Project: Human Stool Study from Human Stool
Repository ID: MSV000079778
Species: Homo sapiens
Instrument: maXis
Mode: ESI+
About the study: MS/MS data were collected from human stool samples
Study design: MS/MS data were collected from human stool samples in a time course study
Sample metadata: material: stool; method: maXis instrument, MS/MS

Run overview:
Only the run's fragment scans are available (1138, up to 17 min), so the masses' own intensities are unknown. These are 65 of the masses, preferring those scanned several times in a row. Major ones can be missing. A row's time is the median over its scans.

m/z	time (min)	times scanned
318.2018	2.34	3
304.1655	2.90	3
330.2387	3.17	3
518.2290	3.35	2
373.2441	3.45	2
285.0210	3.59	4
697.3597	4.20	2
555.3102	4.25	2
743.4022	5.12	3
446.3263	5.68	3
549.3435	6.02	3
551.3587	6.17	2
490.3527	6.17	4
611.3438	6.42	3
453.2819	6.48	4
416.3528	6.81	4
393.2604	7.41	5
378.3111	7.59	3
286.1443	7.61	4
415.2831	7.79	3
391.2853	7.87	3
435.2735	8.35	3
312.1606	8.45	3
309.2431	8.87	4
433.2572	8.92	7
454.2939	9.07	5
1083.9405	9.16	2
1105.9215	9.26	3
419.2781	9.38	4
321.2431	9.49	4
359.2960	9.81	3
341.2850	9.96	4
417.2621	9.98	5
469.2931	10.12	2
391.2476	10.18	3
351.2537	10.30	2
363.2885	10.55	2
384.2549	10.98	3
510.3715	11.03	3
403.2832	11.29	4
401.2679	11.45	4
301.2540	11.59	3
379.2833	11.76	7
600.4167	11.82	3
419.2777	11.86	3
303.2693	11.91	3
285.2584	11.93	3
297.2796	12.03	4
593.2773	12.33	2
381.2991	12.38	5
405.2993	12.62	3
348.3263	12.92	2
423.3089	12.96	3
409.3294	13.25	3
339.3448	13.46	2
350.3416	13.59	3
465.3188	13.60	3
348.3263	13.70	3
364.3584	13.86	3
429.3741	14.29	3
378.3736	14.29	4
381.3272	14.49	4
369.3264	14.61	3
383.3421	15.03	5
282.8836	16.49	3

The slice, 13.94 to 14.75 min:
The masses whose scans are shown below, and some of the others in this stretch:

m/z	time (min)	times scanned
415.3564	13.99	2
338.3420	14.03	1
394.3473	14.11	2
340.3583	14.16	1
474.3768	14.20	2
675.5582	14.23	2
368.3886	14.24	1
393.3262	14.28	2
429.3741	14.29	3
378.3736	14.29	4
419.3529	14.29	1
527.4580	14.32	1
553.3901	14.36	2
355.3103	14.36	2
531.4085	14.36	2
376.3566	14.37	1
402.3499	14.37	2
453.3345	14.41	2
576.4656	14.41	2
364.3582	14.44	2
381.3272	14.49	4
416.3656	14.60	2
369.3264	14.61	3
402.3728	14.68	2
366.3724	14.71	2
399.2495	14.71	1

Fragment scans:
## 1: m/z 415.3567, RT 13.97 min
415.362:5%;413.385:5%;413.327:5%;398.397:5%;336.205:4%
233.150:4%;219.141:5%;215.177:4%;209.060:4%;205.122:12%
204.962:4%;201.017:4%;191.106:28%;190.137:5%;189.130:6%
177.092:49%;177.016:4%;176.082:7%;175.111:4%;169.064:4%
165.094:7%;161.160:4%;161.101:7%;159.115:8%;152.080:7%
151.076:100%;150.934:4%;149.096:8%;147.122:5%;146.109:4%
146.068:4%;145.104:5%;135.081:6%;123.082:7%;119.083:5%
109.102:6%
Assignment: Tentative composition C28H47O2+. A better scan would help confirm this.
Chance of each structure for C28H46O2 [M+H]+:
  CC(C)=CCCC(C)CCCC(C)CCCC1(C)CCc2cc(O)c(C)c(C)c2O1, p=0.20
  CC(C)=CCCC(C)CCCC(C)CCCC1(C)CCc2c(C)c(O)cc(C)c2O1, p=0.09
  something else, p=0.71
Peaks:
  109.102 = C8H13+
  123.082 = C8H11O+
  135.081 = C9H11O+
  149.096 = C10H13O+
  151.076 = C9H11O2+
  177.092 = C11H13O2+
  205.122 = C13H17O2+
  415.362 = precursor

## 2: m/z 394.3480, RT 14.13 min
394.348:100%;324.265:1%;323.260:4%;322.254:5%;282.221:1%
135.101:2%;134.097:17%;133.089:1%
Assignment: Likely DODPA, CC(C)(C)CC(C)(C)c1ccc(Nc2ccc(C(C)(C)CC(C)(C)C)cc2)cc1 (C28H43N, [M+H]+). Likely class: Benzene and substituted derivatives.
Chance of each structure for C28H43N [M+H]+:
  DODPA, CC(C)(C)CC(C)(C)c1ccc(Nc2ccc(C(C)(C)CC(C)(C)C)cc2)cc1, p=0.71
  CCCCCC(C)(C)c1ccc(Nc2ccc(C(C)(C)CCCCC)cc2)cc1, p=0.12
  CCC(C)(C)C(C)(C)c1ccc(Nc2ccc(C(C)(C)C(C)(C)CC)cc2)cc1, p=0.04
  something else, p=0.13
Peaks:
  134.097 = C9H12N+
  322.254 = C23H32N+ (*C(C)(C)c1ccc(Nc2ccc(C(C)(C)CC(C)(C)C)cc2)cc1)
  394.348 = precursor

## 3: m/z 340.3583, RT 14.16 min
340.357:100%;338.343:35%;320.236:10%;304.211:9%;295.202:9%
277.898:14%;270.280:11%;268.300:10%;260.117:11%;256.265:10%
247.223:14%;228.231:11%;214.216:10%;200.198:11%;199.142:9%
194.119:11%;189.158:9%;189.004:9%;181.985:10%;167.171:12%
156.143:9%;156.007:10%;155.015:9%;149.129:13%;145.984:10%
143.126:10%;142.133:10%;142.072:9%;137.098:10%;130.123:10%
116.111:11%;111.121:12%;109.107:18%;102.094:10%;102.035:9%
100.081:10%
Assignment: Tentative composition C22H46NO+.

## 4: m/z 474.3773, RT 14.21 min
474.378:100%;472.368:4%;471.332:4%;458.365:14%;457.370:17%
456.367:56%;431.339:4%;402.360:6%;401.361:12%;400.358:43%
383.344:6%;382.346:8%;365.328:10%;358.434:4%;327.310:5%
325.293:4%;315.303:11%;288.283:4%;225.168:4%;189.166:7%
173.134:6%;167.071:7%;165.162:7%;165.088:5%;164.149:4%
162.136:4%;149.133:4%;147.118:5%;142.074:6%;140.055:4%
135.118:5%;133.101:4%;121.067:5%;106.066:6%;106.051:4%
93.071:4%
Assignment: Mass differences fit H2O to 456.367. Low-mass fragments fit 173.134 C13H17+, 149.133 C11H17+, 147.118 C11H15+, 135.118 C10H15+, 106.066 C7H8N+, 106.051 C3H8NO3+, 93.071 C7H9+. No formula scored well. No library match.

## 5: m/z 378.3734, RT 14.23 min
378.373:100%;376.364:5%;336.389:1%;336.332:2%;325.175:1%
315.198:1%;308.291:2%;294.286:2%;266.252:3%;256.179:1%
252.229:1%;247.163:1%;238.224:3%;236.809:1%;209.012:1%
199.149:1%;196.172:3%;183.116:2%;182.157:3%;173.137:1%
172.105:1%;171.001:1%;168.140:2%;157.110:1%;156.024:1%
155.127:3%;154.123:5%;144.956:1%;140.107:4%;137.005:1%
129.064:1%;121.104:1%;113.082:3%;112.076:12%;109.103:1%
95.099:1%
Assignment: Tentative composition C25H48NO+. A better scan would help confirm this.

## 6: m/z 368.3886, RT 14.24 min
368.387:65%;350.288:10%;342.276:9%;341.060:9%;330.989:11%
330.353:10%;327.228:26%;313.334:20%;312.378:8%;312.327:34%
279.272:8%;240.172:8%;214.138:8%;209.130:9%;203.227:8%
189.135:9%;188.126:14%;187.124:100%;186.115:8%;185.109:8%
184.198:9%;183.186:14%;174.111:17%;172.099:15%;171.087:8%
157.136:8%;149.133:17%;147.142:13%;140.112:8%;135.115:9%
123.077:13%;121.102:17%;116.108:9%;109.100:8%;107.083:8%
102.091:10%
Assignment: Mass differences fit C4H8 to 312.327. Low-mass fragments fit 149.133 C11H17+, 121.102 C9H13+, 116.108 C6H14NO+. No formula scored well. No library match.

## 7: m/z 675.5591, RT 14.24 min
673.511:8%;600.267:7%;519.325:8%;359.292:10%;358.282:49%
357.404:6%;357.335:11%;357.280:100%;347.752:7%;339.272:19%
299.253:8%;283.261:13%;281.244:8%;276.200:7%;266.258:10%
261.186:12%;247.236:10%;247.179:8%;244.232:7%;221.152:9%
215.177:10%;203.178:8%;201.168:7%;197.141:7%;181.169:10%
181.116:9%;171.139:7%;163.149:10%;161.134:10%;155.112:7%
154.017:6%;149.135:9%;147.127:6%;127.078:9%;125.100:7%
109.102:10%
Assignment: C42H75O6+; most likely C42H74O6 as [M+H]+. No structure assigned. Likely class: Steroids and steroid derivatives. A better scan would help confirm this.
Chance of each structure for C42H74O6 [M+H]+:
  CCCCCCC(O)CCCCCCCCCCC(=O)OC1CCC2(C)C(CCC3C2CC(O)C2(C)C(C(C)CCC(=O)O)CCC32)C1 (in silico), p=0.07
  CCCCCCC(O)CCCCCCCCCCC(=O)OC1CCC2(C)C(C1)CC(O)C1C2CCC2(C)C(C(C)CCC(=O)O)CCC12 (in silico), p=0.05
  something else, p=0.88
Peaks:
  109.102 = C8H13+
  161.134 = C12H17+
  163.149 = C12H19+
  171.139 = C10H19O2+
  261.186 = C17H25O2+
  339.272 = C24H35O+
  357.280 = C24H37O2+

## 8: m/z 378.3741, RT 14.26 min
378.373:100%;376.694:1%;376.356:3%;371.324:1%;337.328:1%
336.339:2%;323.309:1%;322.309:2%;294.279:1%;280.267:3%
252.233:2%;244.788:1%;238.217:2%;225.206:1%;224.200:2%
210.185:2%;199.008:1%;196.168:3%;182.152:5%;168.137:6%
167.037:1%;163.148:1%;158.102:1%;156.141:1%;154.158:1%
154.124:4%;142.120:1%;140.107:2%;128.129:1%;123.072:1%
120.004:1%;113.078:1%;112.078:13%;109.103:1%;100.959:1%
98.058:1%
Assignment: Tentative composition C25H48NO+. A better scan would help confirm this.

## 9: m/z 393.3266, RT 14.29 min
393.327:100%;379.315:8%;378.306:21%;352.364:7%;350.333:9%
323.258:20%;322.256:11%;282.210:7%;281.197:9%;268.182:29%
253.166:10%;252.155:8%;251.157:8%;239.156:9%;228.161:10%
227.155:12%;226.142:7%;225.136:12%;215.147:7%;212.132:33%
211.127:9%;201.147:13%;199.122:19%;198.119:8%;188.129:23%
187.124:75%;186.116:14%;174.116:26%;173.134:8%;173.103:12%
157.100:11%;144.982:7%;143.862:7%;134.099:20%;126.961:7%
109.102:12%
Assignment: Low-mass fragments fit 173.134 C13H17+, 109.102 C8H13+. No formula scored well. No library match.

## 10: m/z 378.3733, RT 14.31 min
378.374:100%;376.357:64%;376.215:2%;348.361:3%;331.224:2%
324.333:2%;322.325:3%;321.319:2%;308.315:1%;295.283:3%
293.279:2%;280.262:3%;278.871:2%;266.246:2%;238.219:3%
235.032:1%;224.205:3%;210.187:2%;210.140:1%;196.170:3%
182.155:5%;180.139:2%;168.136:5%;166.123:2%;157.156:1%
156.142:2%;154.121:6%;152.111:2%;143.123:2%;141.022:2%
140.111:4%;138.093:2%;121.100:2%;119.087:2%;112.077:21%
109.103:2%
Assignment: Tentative composition C25H48NO+.

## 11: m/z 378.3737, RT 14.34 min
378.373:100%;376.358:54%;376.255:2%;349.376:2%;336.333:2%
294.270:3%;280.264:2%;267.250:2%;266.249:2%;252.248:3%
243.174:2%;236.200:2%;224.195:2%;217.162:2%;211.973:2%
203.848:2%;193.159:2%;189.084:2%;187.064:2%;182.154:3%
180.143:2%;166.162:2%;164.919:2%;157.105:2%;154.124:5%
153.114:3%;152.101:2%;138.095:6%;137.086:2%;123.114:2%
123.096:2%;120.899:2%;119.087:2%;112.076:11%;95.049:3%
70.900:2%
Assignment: Tentative composition C25H48NO+.

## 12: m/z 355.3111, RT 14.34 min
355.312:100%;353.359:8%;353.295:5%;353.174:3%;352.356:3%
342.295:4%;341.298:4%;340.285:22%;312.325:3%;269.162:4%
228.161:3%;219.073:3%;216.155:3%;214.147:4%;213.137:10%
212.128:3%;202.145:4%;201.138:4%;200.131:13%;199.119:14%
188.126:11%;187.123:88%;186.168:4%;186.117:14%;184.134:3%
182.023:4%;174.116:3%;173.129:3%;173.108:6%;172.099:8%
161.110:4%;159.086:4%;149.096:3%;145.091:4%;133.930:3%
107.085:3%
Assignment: Tentative composition C24H39N2+.
Peaks:
  173.108 = C11H13N2+ (loss of C13H26)
  186.117 = C12H14N2+•
  187.123 = C12H15N2+ (loss of C12H24)
  200.131 = C13H16N2+•
  201.138 = C13H17N2+ (loss of C11H22)
  341.298 = C23H37N2+ (loss of CH2)
  355.312 = precursor

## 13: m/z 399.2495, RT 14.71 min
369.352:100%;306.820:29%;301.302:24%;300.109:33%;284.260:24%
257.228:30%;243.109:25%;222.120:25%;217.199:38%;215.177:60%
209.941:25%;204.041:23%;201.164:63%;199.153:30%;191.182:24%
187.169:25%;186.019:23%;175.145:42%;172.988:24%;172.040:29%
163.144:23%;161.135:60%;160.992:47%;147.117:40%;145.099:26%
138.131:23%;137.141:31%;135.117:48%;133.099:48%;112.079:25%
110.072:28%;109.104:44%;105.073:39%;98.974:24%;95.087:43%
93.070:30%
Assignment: Low-mass fragments fit 163.144 C7H19N2O2+, 147.117 C11H15+, 95.087 C7H11+, 93.070 C7H9+. No formula scored well. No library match.

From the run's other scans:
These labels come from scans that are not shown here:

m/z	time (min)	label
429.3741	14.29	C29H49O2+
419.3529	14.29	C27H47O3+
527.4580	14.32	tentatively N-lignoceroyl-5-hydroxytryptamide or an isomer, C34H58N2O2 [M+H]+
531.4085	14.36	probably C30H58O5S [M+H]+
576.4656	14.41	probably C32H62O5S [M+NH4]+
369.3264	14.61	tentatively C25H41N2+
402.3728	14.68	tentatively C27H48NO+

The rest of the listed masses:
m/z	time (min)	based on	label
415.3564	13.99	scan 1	tentatively C28H47O2+
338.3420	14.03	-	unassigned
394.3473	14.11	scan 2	likely DODPA, C28H43N [M+H]+, usually a lab contaminant
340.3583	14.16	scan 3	tentatively C22H46NO+
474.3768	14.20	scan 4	unassigned
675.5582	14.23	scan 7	probably C42H74O6 [M+H]+
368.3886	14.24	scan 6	unassigned
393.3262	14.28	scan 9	unassigned
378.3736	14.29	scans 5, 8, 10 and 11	tentatively C25H48NO+
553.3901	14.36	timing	probably [M+Na]+ of the molecule that gives 531.4085 (C30H58O5S)
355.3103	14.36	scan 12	tentatively C24H39N2+
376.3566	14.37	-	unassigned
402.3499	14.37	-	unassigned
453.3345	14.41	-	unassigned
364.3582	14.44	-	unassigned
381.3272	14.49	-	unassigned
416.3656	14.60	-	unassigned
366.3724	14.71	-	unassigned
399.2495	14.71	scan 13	unassigned

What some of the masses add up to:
- At 14.36 min, 2 masses probably come from one molecule, C30H58O5S: 531.4085 [M+H]+ and 553.3901 [M+Na]+.